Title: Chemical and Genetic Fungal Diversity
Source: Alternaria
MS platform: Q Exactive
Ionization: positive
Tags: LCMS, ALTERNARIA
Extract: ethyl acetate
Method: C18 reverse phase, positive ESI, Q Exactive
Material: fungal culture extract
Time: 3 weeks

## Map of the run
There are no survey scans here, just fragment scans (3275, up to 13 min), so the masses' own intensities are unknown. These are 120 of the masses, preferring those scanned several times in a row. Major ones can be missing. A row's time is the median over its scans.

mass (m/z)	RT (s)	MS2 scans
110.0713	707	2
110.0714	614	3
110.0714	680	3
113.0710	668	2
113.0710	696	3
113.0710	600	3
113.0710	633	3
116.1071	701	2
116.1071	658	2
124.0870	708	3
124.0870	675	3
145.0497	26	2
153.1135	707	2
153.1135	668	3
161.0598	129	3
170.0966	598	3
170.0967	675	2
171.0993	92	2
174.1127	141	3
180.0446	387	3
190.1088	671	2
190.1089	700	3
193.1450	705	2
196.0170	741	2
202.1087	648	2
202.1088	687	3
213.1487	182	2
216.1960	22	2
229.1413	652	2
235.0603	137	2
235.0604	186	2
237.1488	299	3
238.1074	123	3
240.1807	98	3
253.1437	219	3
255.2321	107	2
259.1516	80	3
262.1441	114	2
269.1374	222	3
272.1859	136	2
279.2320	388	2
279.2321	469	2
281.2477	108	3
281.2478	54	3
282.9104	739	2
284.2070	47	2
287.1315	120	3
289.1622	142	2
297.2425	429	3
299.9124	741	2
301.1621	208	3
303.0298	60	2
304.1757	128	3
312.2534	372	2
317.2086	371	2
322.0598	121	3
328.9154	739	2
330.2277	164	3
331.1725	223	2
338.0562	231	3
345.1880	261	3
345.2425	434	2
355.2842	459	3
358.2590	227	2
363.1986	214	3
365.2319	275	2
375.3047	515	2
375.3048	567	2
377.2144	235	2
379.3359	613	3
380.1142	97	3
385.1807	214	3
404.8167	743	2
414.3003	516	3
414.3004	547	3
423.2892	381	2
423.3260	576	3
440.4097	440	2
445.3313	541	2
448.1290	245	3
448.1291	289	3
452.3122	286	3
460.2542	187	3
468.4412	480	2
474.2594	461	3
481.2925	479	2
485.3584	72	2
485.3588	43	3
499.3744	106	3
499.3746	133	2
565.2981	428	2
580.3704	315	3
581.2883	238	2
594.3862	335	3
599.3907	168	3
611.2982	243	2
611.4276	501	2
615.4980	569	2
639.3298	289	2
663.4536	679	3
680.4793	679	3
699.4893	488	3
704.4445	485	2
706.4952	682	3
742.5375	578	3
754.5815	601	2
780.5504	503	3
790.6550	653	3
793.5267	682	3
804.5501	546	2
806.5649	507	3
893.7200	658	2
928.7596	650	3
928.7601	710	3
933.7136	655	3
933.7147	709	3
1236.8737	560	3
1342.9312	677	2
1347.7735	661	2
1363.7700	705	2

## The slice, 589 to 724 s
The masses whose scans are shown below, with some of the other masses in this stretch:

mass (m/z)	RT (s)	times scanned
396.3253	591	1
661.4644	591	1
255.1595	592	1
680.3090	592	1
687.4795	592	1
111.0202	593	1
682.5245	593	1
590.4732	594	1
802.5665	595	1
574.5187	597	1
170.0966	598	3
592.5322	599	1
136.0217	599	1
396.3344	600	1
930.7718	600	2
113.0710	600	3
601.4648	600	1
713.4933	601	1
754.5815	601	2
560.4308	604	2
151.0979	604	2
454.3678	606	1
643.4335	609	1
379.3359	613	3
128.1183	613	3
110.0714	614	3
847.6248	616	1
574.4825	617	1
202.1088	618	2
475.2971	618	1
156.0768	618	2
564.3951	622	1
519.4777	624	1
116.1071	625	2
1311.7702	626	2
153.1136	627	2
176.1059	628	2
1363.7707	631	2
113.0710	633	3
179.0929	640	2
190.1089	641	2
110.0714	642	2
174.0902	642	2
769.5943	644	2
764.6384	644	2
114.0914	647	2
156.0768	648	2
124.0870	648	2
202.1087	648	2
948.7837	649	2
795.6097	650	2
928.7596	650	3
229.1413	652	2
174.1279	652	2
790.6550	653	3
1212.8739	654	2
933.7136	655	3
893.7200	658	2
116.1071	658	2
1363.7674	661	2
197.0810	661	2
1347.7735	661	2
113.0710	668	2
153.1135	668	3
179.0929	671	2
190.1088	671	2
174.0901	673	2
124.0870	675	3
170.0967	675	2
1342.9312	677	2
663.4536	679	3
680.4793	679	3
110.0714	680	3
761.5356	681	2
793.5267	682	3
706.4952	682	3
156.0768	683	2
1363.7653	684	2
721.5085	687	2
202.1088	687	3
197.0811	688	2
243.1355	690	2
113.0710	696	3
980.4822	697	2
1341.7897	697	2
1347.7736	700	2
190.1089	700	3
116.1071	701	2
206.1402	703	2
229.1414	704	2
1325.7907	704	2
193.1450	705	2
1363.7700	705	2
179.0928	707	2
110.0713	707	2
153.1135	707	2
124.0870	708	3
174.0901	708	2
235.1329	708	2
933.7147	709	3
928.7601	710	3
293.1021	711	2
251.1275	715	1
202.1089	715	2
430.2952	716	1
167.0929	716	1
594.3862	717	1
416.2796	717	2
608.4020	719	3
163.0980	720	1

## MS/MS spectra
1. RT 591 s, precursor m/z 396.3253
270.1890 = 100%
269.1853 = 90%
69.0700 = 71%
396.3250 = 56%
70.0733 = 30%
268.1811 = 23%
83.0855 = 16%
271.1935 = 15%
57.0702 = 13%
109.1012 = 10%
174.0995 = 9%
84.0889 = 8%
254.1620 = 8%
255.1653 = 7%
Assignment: Fragments with one fitting formula: 109.1012 C8H13+, 83.0855 C6H11+, 69.0700 C5H9+, 57.0702 C4H9+. No confident formula. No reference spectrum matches.

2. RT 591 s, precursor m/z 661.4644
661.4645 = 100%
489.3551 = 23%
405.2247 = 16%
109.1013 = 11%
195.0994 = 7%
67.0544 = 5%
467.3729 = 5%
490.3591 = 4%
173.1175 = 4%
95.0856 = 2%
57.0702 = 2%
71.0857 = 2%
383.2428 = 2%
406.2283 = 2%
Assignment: Tentative composition C37H66NaO8+.
Assigned peaks: 57.0702 C4H9+ | 67.0544 C5H7+ | 71.0857 C5H11+ | 95.0856 C7H11+ | 109.1013 C8H13+ | 173.1175 C9H17O3+ | 195.0994 C9H16NaO3+ | 383.2428 C21H35O6+ | 405.2247 C21H34NaO6+ | 467.3729 C28H51O5+ (C9H15NaO3 lost) | 489.3551 C28H50NaO5+ (C9H16O3 lost) | 661.4645 precursor

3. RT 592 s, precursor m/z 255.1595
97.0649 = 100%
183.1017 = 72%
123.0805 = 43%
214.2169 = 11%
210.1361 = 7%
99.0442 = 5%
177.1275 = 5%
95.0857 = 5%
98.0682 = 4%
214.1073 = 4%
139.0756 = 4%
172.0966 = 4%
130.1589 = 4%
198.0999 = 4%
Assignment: Likely formula C14H22O4 ([M+H]+, ion C14H23O4+).
Assigned peaks: 95.0857 C7H11+ (C7H12O4 lost) | 97.0649 C6H9O+ (C8H14O3 lost) | 99.0442 C5H7O2+ (C9H16O2 lost) | 123.0805 C8H11O+ (C6H12O3 lost) | 139.0756 C8H11O2+ (C6H12O2 lost) | 177.1275 C12H17O+ (C2H6O3 lost) | 183.1017 C10H15O3+ (C4H8O lost)

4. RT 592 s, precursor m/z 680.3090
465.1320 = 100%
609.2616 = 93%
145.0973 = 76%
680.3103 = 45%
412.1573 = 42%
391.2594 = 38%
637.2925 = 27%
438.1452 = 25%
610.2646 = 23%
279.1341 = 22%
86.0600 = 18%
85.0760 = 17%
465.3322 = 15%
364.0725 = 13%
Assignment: Fragments with one fitting formula: 145.0973 C6H13N2O2+, 86.0600 C4H8NO+, 85.0760 C4H9N2+. No confident formula. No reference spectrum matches.

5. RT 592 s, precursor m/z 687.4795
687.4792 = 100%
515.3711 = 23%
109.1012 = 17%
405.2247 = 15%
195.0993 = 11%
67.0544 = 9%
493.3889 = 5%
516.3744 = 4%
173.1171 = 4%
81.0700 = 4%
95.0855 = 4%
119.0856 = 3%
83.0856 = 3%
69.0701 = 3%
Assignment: Tentative composition C39H68NaO8+.
Assigned peaks: 67.0544 C5H7+ | 69.0701 C5H9+ | 81.0700 C6H9+ | 83.0856 C6H11+ | 95.0855 C7H11+ | 109.1012 C8H13+ | 119.0856 C9H11+ | 173.1171 C9H17O3+ | 195.0993 C9H16NaO3+ | 405.2247 C21H34NaO6+ | 493.3889 C30H53O5+ (C9H15NaO3 lost) | 515.3711 C30H52NaO5+ (C9H16O3 lost) | 687.4792 precursor

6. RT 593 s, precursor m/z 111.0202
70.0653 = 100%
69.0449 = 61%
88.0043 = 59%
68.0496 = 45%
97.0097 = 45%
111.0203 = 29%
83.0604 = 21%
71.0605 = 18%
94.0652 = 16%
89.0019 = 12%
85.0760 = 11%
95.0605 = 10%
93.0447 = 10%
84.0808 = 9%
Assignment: No confident formula. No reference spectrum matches.

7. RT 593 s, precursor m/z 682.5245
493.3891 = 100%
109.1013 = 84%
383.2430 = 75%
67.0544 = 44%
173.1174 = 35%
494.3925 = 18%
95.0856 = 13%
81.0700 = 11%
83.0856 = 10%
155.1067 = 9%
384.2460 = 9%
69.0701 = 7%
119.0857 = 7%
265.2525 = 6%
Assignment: Tentative composition C39H72NO8+.
Assigned peaks: 67.0544 C5H7+ | 69.0701 C5H9+ | 81.0700 C6H9+ | 83.0856 C6H11+ | 95.0856 C7H11+ | 109.1013 C8H13+ | 119.0857 C9H11+ | 155.1067 C9H15O2+ | 173.1174 C9H17O3+ | 265.2525 C18H33O+ | 383.2430 C21H35O6+ | 493.3891 C30H53O5+ (C9H19NO3 lost)

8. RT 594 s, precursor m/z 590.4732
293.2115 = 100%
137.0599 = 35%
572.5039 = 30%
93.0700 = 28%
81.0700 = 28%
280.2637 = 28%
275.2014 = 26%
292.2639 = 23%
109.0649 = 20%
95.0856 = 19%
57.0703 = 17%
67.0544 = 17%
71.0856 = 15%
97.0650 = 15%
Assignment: Fragments with one fitting formula: 137.0599 C8H9O2+, 109.0649 C7H9O+, 97.0650 C6H9O+, 95.0856 C7H11+, 93.0700 C7H9+, 81.0700 C6H9+, 71.0856 C5H11+, 67.0544 C5H7+, 57.0703 C4H9+. No confident formula. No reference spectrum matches.

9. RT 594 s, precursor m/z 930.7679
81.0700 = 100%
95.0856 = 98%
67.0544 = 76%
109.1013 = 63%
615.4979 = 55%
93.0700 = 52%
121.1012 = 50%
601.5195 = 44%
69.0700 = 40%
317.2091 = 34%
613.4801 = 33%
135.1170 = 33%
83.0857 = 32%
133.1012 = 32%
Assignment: Tentative composition C57H102NO8+.

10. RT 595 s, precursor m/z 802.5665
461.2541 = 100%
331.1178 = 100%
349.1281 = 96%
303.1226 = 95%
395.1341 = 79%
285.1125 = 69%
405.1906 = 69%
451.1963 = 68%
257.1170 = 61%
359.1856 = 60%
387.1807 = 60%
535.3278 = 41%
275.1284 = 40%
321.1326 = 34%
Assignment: No confident formula. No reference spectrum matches.

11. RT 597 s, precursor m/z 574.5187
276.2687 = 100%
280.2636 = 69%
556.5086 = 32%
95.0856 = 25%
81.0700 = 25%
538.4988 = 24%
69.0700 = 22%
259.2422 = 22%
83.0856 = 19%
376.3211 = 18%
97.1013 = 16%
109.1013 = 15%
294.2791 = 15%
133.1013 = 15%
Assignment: Tentative composition C37H68NO3+.
Assigned peaks: 69.0700 C5H9+ | 81.0700 C6H9+ | 83.0856 C6H11+ | 95.0856 C7H11+ | 97.1013 C7H13+ | 109.1013 C8H13+ | 133.1013 C10H13+ | 259.2422 C19H31+ | 276.2687 C19H34N+ | 280.2636 C18H34NO+ | 294.2791 C19H36NO+ | 376.3211 C24H42NO2+ (C13H26O lost) | 538.4988 C37H64NO+ (2 H2O lost) | 556.5086 C37H66NO2+ (H2O lost)

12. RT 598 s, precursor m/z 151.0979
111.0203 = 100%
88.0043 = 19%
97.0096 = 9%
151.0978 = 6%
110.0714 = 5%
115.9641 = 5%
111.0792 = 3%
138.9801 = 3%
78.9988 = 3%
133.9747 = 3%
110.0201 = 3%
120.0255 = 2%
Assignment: Tentative composition C7H11N4+. Some main peaks are unassigned, so the spectrum may be mixed.

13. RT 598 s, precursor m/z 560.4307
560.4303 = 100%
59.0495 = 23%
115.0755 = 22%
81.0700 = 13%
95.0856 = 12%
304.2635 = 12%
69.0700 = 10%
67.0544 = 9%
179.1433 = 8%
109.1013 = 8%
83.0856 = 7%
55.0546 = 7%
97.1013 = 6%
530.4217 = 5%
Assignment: Tentative composition C34H58NO5+.
Assigned peaks: 55.0546 C4H7+ | 59.0495 C3H7O+ | 67.0544 C5H7+ | 69.0700 C5H9+ | 81.0700 C6H9+ | 83.0856 C6H11+ | 95.0856 C7H11+ | 97.1013 C7H13+ | 109.1013 C8H13+ | 115.0755 C6H11O2+ | 179.1433 C12H19O+ | 304.2635 C20H34NO+ | 530.4217 C33H56NO4+ (CH2O lost) | 560.4303 precursor

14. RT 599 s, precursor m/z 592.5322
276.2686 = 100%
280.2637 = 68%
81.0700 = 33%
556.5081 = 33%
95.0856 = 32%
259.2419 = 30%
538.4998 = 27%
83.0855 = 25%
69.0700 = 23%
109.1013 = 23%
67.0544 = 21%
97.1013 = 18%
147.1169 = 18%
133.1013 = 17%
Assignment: Tentative composition C37H70NO4+.
Assigned peaks: 67.0544 C5H7+ | 69.0700 C5H9+ | 81.0700 C6H9+ | 83.0855 C6H11+ | 95.0856 C7H11+ | 97.1013 C7H13+ | 109.1013 C8H13+ | 133.1013 C10H13+ | 147.1169 C11H15+ | 259.2419 C19H31+ | 276.2686 C19H34N+ | 280.2637 C18H34NO+ | 538.4998 C37H64NO+ (3 H2O lost) | 556.5081 C37H66NO2+ (2 H2O lost)

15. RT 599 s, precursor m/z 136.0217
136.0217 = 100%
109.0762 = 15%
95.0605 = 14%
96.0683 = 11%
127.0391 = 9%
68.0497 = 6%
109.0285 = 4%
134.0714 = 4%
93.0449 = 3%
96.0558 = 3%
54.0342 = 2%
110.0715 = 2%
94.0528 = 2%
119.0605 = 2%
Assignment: Tentative composition C7H6NS+. This spectrum alone may not be enough to confirm it.

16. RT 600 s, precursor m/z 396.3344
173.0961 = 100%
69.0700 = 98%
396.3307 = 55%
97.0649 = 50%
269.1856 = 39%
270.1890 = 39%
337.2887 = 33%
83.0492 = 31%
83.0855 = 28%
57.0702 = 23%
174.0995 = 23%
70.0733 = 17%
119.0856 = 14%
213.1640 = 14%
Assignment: Fragments with one fitting formula: 119.0856 C9H11+, 97.0649 C6H9O+, 83.0855 C6H11+, 83.0492 C5H7O+, 69.0700 C5H9+, 57.0702 C4H9+. No confident formula. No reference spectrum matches.

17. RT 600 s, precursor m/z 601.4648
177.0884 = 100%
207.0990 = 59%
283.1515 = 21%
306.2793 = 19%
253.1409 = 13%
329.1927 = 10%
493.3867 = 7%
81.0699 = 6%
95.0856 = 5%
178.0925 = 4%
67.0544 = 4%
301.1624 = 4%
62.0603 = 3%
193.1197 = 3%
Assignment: Fragments with one fitting formula: 95.0856 C7H11+, 81.0699 C6H9+. No confident formula. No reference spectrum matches.

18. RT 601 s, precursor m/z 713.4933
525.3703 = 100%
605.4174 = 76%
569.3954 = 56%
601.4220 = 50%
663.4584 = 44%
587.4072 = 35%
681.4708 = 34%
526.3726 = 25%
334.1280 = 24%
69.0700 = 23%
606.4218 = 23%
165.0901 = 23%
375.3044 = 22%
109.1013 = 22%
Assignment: Tentative composition C41H70NaO8+. This ion alone may not settle the call.

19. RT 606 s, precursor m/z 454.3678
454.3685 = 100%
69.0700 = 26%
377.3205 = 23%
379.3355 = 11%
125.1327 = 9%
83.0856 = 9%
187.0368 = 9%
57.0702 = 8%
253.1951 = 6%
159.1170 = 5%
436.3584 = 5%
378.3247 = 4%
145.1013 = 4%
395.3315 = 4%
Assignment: Tentative composition C30H48NO2+.
Assigned peaks: 57.0702 C4H9+ | 69.0700 C5H9+ | 83.0856 C6H11+ | 125.1327 C9H17+ | 145.1013 C11H13+ | 159.1170 C12H15+ | 253.1951 C19H25+ | 377.3205 C28H41+ (C2H7NO2 lost) | 379.3355 C28H43+ (C2H5NO2 lost) | 395.3315 C28H43O+ (C2H5NO lost) | 436.3584 C30H46NO+ (H2O lost) | 454.3685 precursor

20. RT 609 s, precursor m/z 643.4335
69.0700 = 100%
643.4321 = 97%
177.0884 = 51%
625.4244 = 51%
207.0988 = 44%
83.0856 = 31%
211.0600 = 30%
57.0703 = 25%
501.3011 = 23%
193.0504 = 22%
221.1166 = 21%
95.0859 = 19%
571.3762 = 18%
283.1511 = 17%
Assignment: Losses from the precursor: H2O to 625.4244. Fragments with one fitting formula: 95.0859 C7H11+, 83.0856 C6H11+, 69.0700 C5H9+, 57.0703 C4H9+. Candidate ion formulas, none certain: C40H60NaO5+ 0.16. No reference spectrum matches.

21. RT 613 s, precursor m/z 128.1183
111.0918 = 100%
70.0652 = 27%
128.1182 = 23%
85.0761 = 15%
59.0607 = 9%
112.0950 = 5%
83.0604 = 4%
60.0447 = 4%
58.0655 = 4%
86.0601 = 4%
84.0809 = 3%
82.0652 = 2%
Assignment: Composition C6H14N3+; not identified further.
Ranked candidates for C6H13N3 [M+H]+: 2-(2-methyl-4,5-dihydroimidazol-1-yl)ethanamine, CC1=NCCN1CCN, p=10% | not listed, p=90%
Assigned peaks: 58.0655 C3H8N+ (C3H6N2 lost) | 59.0607 C2H7N2+ (C4H7N lost) | 70.0652 C4H8N+ (C2H6N2 lost) | 83.0604 C4H7N2+ (C2H7N lost) | 85.0761 C4H9N2+ (C2H5N lost) | 111.0918 C6H11N2+ (NH3 lost) | 128.1182 precursor

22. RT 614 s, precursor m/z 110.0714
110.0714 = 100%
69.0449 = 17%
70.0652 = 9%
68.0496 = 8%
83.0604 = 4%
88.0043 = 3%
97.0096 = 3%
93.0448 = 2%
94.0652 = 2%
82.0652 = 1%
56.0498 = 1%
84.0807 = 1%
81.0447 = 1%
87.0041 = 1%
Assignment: Composition C5H8N3+; not identified further. Possibly formed in the source.
Assigned peaks: 56.0498 C3H6N+ (C2H2N2 lost) | 68.0496 C4H6N+ (CH2N2 lost) | 69.0449 C3H5N2+ (C2H3N lost) | 70.0652 C4H8N+ (CN2 lost) | 81.0447 C4H5N2+ (CH3N lost) | 83.0604 C4H7N2+ (HCN lost) | 93.0448 C5H5N2+ (NH3 lost) | 110.0714 precursor

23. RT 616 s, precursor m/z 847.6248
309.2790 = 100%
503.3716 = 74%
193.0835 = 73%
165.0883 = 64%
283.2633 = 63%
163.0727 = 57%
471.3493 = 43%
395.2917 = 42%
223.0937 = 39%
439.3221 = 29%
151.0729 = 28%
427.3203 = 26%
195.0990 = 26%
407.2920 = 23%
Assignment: No confident formula. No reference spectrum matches.

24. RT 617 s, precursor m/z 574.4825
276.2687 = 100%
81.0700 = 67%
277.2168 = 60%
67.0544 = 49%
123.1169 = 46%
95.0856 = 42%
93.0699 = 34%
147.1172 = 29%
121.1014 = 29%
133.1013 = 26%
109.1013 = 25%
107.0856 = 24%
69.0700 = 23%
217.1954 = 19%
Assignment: Composition C36H64NO4+; not identified further. Class: Fatty Acyls.
Assigned peaks: 67.0544 C5H7+ | 69.0700 C5H9+ | 81.0700 C6H9+ | 93.0699 C7H9+ | 95.0856 C7H11+ | 107.0856 C8H11+ | 109.1013 C8H13+ | 121.1014 C9H13+ | 123.1169 C9H15+ | 133.1013 C10H13+ | 147.1172 C11H15+ | 217.1954 C16H25+ | 276.2687 C19H34N+ | 277.2168 C18H29O2+

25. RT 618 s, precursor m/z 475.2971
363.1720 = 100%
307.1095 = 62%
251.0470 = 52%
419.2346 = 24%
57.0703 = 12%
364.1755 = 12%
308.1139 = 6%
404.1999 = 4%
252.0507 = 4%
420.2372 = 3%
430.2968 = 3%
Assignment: Likely formula C28H43O4P ([M+H]+, ion C28H44O4P+). Class: Organic phosphoric acids and derivatives.
Assigned peaks: 57.0703 C4H9+ | 251.0470 C12H12O4P+ | 307.1095 C16H20O4P+ (C12H24 lost) | 363.1720 C20H28O4P+ (C8H16 lost) | 419.2346 C24H36O4P+ (C4H8 lost)

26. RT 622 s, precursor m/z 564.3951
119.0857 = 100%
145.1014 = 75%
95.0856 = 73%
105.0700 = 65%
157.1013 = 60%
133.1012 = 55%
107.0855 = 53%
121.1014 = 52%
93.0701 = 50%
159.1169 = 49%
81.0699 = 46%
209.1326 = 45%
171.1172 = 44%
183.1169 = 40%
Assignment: Fragments with one fitting formula: 171.1172 C13H15+, 159.1169 C12H15+, 157.1013 C12H13+, 145.1014 C11H13+, 133.1012 C10H13+, 121.1014 C9H13+, 119.0857 C9H11+, 107.0855 C8H11+, 105.0700 C8H9+, 95.0856 C7H11+, 93.0701 C7H9+, 81.0699 C6H9+. Candidate ion formulas, none certain: C38H50N3O+ 0.15. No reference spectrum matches.

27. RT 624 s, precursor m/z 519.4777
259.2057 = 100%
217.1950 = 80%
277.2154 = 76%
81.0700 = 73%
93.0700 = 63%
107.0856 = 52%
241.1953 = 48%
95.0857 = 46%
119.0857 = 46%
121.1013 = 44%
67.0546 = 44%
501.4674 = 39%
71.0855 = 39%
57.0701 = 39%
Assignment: Tentative composition C34H63O3+.
Assigned peaks: 57.0701 C4H9+ | 67.0546 C5H7+ | 71.0855 C5H11+ | 81.0700 C6H9+ | 93.0700 C7H9+ | 95.0857 C7H11+ | 107.0856 C8H11+ | 119.0857 C9H11+ | 121.1013 C9H13+ | 217.1950 C16H25+ | 241.1953 C18H25+ | 259.2057 C18H27O+ | 277.2154 C18H29O2+ | 501.4674 C34H61O2+ (H2O lost)

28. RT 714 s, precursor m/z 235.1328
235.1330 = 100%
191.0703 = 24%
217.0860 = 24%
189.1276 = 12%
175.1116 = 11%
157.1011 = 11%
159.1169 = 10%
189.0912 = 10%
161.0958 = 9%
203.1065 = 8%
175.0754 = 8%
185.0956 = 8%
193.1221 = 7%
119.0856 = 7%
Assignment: Composition C14H19O3+; not identified further. Class: Pyrans.
Ranked candidates for C14H18O3 [M+H]+: Phomenin B, CC=C(C)C=C(C)c1cc(OC)c(C)c(=O)o1, p=11% | CC=C(C)C=C(C)c1oc(=O)cc(OC)c1C, p=7% | not listed, p=82%
Assigned peaks: 119.0856 C9H11+ (C5H8O3 lost) | 157.1011 C12H13+ (C2H6O3 lost) | 159.1169 C12H15+ (C2H4O3 lost) | 161.0958 C11H13O+ (C3H6O2 lost) | 175.0754 C11H11O2+ (C3H8O lost) | 175.1116 C12H15O+ (C2H4O2 lost) | 185.0956 C13H13O+ | 189.0912 C12H13O2+ (C2H6O lost) | 189.1276 C13H17O+ (CH2O2 lost) | 191.0703 C11H11O3+ (C3H8 lost) | 193.1221 C12H17O2+ (C2H2O lost) | 203.1065 C13H15O2+ (CH4O lost) | 235.1330 precursor

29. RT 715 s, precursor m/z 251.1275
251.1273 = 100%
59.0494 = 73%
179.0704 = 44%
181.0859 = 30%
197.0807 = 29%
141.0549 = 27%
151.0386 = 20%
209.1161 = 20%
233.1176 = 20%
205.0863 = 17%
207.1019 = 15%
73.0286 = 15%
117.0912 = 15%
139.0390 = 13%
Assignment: Likely formula C14H18O4 ([M+H]+, ion C14H19O4+).
Assigned peaks: 59.0494 C3H7O+ (C11H12O3 lost) | 73.0286 C3H5O2+ (C11H14O2 lost) | 117.0912 C6H13O2+ (C8H6O2 lost) | 139.0390 C7H7O3+ (C7H12O lost) | 141.0549 C7H9O3+ (C7H10O lost) | 151.0386 C8H7O3+ (C6H12O lost) | 179.0704 C10H11O3+ (C4H8O lost) | 181.0859 C10H13O3+ (C4H6O lost) | 197.0807 C10H13O4+ (C4H6 lost) | 205.0863 C12H13O3+ (C2H6O lost) | 207.1019 C12H15O3+ (C2H4O lost) | 233.1176 C14H17O3+ (H2O lost) | 251.1273 precursor

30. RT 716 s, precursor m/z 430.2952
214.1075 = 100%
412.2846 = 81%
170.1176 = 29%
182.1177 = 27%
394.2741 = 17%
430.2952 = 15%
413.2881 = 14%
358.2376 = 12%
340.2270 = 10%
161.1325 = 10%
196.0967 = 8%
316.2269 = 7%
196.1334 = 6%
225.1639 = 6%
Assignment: C26H39NO4, [M+H]+, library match (level 2). SMILES C1(C)(C2C=CC3CC(C)CC(C)C3C2C(=O)c2c(O)c(C(C)CC)n(C)c2O)OC1C.
Assigned peaks: 161.1325 C12H17+ | 170.1176 C9H16NO2+ | 182.1177 C10H16NO2+ | 196.0967 C10H14NO3+ | 196.1334 C11H18NO2+ | 214.1075 C10H16NO4+ | 225.1639 C17H21+ | 316.2269 C20H30NO2+ (C6H10O2 lost) | 340.2270 C22H30NO2+ (C4H10O2 lost) | 358.2376 C22H32NO3+ (C4H8O lost) | 394.2741 C26H36NO2+ (2 H2O lost) | 412.2846 C26H38NO3+ (H2O lost) | 430.2952 precursor

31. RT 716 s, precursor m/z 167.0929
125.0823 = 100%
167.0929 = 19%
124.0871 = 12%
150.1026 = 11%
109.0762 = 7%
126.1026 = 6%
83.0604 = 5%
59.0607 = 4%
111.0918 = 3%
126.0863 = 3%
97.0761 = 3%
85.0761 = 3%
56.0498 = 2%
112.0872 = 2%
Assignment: Likely formula C7H10N4O ([M+H]+, ion C7H11N4O+). Class: Organonitrogen compounds.
Ranked candidates for C7H10N4O [M+H]+: CC(=O)Nc1nc(C)nc(C)n1 (in silico), p=6% | CC(=O)Nc1nnc(C)c(C)n1 (in silico), p=5% | N-[6-(methylamino)pyrimidin-4-yl]acetamide, CNc1cc(NC(C)=O)ncn1, p=4% | not listed, p=85%
Assigned peaks: 59.0607 C2H7N2+ (C5H4N2O lost) | 83.0604 C4H7N2+ (C3H4N2O lost) | 109.0762 C6H9N2+ (CH2N2O lost) | 124.0871 C6H10N3+ (HNCO lost) | 125.0823 C5H9N4+ (C2H2O lost) | 167.0929 precursor

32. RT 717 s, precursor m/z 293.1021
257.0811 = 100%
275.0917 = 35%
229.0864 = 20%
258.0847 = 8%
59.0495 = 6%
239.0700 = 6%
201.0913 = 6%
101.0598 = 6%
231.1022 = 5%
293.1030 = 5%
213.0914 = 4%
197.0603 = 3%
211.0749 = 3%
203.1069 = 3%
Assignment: Neutral formula C15H16O6 ([M+H]+); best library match Altenuene, SMILES C1=C2c3cc(OC)cc(O)c3C(=O)OC2(C)CC(O)C1O. Regioisomers cannot be ruled out by MS2. Compound class: Benzopyrans.
Assigned peaks: 203.1069 C13H15O2+ (C2H2O4 lost) | 213.0914 C14H13O2+ (CH4O4 lost) | 229.0864 C14H13O3+ (CH2O2 + H2O lost) | 231.1022 C14H15O3+ (CH2O3 lost) | 239.0700 C15H11O3+ (3 H2O lost) | 257.0811 C15H13O4+ (2 H2O lost) | 275.0917 C15H15O5+ (H2O lost) | 293.1030 precursor

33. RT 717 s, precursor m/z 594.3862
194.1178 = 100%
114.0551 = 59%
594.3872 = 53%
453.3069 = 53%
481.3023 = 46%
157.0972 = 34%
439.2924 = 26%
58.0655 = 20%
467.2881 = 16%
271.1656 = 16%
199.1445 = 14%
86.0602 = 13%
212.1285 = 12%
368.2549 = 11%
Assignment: C30H51N5O7, [M+H]+: Destruxin B or an isomer (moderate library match). CCC(C)C1NC(=O)C2CCCN2C(=O)C(CC(C)C)OC(=O)CCNC(=O)C(C)N(C)C(=O)C(C(C)C)N(C)C1=O. (Organic acids and derivatives / Peptidomimetics).
Assigned peaks: 58.0655 C3H8N+ | 86.0602 C4H8NO+ | 114.0551 C5H8NO2+ | 157.0972 C7H13N2O2+ | 194.1178 C11H16NO2+ | 199.1445 C10H19N2O2+ | 212.1285 C11H18NO3+ | 271.1656 C13H23N2O4+ | 368.2549 C19H34N3O4+ | 453.3069 C23H41N4O5+ (C7H11NO2 lost) | 481.3023 C24H41N4O6+ (C6H11NO lost) | 594.3872 precursor

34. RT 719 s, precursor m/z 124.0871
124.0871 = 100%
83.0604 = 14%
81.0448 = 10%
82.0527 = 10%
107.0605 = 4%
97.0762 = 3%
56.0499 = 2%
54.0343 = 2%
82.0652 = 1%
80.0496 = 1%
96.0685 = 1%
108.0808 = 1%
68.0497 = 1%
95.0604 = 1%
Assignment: Composition C6H10N3+; not identified further.
Assigned peaks: 54.0343 C3H4N+ (C3H6N2 lost) | 56.0499 C3H6N+ (C3H4N2 lost) | 68.0497 C4H6N+ (C2H4N2 lost) | 80.0496 C5H6N+ (CH4N2 lost) | 81.0448 C4H5N2+ (C2H5N lost) | 82.0652 C5H8N+ (CH2N2 lost) | 83.0604 C4H7N2+ (C2H3N lost) | 95.0604 C5H7N2+ (CH3N lost) | 97.0762 C5H9N2+ (HCN lost) | 107.0605 C6H7N2+ (NH3 lost) | 124.0871 precursor

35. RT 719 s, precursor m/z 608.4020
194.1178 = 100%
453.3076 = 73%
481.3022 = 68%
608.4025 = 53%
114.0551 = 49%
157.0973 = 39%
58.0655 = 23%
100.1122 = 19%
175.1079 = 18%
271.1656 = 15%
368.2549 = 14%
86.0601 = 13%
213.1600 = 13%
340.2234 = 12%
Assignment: Likely formula C31H53N5O7 ([M+H]+, ion C31H54N5O7+). Class: Peptidomimetics.
Ranked candidates for C31H53N5O7 [M+H]+: CCC(C)C1NC(=O)C2CCCN2C(=O)C(C(C)CC)OC(=O)CCNC(=O)C(C)N(C)C(=O)C(C(C)CC)N(C)C1=O, p=7% | CCC(C)C1N=C(O)C2CCCN2C(=O)C(CC(C)C)OC(=O)CCN=C(O)C(C)N(C)C(=O)C(C(C)CC)N(C)C1=O, p=6% | not listed, p=87%
Assigned peaks: 58.0655 C3H8N+ | 86.0601 C4H8NO+ | 100.1122 C6H14N+ | 114.0551 C5H8NO2+ | 157.0973 C7H13N2O2+ | 175.1079 C7H15N2O3+ | 194.1178 C11H16NO2+ | 213.1600 C11H21N2O2+ | 271.1656 C13H23N2O4+ | 340.2234 C17H30N3O4+ | 368.2549 C19H34N3O4+ | 453.3076 C23H41N4O5+ (C8H13NO2 lost) | 481.3022 C24H41N4O6+ (C7H13NO lost) | 608.4025 precursor

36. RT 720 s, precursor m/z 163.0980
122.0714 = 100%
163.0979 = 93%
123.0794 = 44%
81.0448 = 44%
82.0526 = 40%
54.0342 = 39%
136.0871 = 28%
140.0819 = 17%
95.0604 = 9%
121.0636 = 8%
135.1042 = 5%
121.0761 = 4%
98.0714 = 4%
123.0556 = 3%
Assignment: Composition C8H11N4+; not identified further.
Assigned peaks: 54.0342 C3H4N+ (C5H7N3 lost) | 81.0448 C4H5N2+ (C4H6N2 lost) | 95.0604 C5H7N2+ (C3H4N2 lost) | 122.0714 C6H8N3+ (C2H3N lost) | 123.0794 C6H9N3+• | 136.0871 C7H10N3+ (HCN lost) | 163.0979 precursor

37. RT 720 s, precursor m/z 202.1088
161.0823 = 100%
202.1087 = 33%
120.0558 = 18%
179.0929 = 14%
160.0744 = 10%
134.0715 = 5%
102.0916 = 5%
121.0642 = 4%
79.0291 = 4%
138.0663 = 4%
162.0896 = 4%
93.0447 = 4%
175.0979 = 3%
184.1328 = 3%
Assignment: Composition C10H12N5+; not identified further.
Assigned peaks: 79.0291 C4H3N2+ (C6H9N3 lost) | 93.0447 C5H5N2+ (C5H7N3 lost) | 120.0558 C6H6N3+ (C4H6N2 lost) | 134.0715 C7H8N3+ (C3H4N2 lost) | 160.0744 C8H8N4+• | 161.0823 C8H9N4+ (C2H3N lost) | 202.1087 precursor

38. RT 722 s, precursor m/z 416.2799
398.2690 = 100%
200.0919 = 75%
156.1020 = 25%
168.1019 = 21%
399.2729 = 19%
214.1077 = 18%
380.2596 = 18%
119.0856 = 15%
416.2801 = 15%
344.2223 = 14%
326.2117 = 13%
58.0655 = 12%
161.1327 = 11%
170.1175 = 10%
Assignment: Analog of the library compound (CCC(C)c1c(O)c(C(=O)C2C3C(C)CC(C)CC3C=CC2C2(C)OC2C)c(O)n1C); mass difference -14.0157, -CH2. 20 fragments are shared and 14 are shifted. So [M+H]+ of C25H37NO4. Suggests one CH2 fewer (demethylated form or lower homolog). The formula is firmer than the structure.
Assigned peaks: 119.0856 C9H11+ | 156.1020 C8H14NO2+ | 161.1327 C12H17+ | 168.1019 C9H14NO2+ | 170.1175 C9H16NO2+ | 200.0919 C9H14NO4+ | 214.1077 C10H16NO4+ | 326.2117 C21H28NO2+ (C4H10O2 lost) | 344.2223 C21H30NO3+ (C4H8O lost) | 380.2596 C25H34NO2+ (2 H2O lost) | 398.2690 C25H36NO3+ (H2O lost) | 416.2801 precursor

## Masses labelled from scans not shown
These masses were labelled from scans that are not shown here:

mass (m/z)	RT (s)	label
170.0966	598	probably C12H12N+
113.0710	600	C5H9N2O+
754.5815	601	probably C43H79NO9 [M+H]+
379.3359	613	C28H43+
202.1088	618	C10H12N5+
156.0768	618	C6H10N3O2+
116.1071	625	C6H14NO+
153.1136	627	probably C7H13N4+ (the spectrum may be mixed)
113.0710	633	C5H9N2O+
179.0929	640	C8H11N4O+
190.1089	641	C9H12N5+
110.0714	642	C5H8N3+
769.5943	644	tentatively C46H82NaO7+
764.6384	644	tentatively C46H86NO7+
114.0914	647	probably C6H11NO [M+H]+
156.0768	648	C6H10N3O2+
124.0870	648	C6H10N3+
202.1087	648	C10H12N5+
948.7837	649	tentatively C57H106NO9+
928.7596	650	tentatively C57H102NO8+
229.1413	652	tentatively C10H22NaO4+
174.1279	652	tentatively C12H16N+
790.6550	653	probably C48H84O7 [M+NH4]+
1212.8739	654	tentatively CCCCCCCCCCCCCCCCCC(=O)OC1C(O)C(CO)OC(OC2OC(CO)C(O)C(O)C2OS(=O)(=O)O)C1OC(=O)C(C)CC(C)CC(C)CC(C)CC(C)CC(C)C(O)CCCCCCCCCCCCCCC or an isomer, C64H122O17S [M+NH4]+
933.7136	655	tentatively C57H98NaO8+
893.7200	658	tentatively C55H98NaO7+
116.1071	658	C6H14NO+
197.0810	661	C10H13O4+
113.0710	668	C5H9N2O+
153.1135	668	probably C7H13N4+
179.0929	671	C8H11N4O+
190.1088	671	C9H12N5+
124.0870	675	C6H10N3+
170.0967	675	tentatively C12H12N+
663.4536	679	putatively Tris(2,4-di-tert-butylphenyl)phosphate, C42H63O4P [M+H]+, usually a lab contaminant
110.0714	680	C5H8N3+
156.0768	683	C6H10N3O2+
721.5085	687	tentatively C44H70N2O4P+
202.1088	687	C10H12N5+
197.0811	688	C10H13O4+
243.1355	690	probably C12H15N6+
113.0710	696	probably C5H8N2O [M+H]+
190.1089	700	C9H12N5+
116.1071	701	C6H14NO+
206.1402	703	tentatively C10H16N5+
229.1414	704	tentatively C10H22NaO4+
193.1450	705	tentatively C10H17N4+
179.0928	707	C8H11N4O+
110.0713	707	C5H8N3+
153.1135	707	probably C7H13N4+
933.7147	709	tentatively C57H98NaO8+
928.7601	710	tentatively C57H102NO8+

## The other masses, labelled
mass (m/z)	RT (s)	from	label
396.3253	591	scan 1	unlabelled
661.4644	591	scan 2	tentatively C37H66NaO8+
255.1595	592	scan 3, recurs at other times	probably C14H22O4 [M+H]+ (perhaps background, or a peak's tail)
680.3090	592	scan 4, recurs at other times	unlabelled (perhaps background, or a peak's tail)
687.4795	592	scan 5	tentatively C39H68NaO8+
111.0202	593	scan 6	unlabelled
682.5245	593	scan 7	tentatively C39H72NO8+
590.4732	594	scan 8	unlabelled
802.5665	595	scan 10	unlabelled
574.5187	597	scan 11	tentatively C37H68NO3+
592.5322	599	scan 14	tentatively C37H70NO4+
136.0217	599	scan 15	tentatively C7H6NS+
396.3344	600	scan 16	unlabelled
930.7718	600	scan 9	perhaps an isotope peak of C57H102NO8+
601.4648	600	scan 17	unlabelled
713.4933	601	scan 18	tentatively C41H70NaO8+
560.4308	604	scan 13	tentatively C34H58NO5+
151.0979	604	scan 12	tentatively C7H11N4+ (the spectrum may be mixed)
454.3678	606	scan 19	tentatively C30H48NO2+
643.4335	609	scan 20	unlabelled
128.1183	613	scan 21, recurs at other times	C6H14N3+ (perhaps background, or a peak's tail)
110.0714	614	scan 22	C5H8N3+
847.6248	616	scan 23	unlabelled
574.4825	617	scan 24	C36H64NO4+
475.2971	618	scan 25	probably C28H43O4P [M+H]+
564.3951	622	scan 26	unlabelled
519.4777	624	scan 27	tentatively C34H63O3+
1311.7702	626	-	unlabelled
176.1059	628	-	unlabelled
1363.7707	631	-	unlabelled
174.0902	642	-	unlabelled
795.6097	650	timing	probably [M+Na]+ of the molecule that gives 790.6550 (C48H84O7)
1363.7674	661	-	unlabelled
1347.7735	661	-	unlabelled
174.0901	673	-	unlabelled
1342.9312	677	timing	probably [2M+NH4]+ of the molecule that gives 663.4536 (putatively Tris(2,4-di-tert-butylphenyl)phosphate), usually a lab contaminant
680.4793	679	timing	probably [M+NH4]+ of the molecule that gives 663.4536 (putatively Tris(2,4-di-tert-butylphenyl)phosphate), usually a lab contaminant
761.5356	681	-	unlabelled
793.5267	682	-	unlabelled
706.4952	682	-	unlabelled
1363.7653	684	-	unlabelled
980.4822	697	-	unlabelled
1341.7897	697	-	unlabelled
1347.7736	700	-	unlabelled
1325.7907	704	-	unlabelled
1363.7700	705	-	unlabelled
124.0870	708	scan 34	C6H10N3+
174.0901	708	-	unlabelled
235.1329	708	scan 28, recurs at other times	C14H19O3+ (perhaps background, or a peak's tail)
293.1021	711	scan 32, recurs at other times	putatively Altenuene, C15H16O6 [M+H]+ (perhaps background, or a peak's tail)
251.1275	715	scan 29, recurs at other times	probably C14H18O4 [M+H]+ (perhaps background, or a peak's tail)
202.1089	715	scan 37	C10H12N5+
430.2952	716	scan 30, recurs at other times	putatively CCC(C)c1c(O)c(C(=O)C2C3C(C)CC(C)CC3C=CC2C2(C)OC2C)c(O)n1C, C26H39NO4 [M+H]+ (perhaps background, or a peak's tail)
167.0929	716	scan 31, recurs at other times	probably C7H10N4O [M+H]+ (perhaps background, or a peak's tail)
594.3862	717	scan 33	tentatively Destruxin B or an isomer, C30H51N5O7 [M+H]+
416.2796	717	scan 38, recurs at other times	probably C25H37NO4 [M+H]+ (perhaps background, or a peak's tail)
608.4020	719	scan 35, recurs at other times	probably C31H53N5O7 [M+H]+ (perhaps background, or a peak's tail)
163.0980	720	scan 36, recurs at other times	C8H11N4+ (perhaps background, or a peak's tail)

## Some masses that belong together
- At 653 s, 2 masses probably come from one molecule, C48H84O7: 790.6550 [M+NH4]+ and 795.6097 [M+Na]+.
- At 679 s, 3 masses probably come from one molecule, putatively Tris(2,4-di-tert-butylphenyl)phosphate (C42H63O4P), usually a lab contaminant: 663.4536 [M+H]+, 680.4793 [M+NH4]+ and 1342.9312 [2M+NH4]+.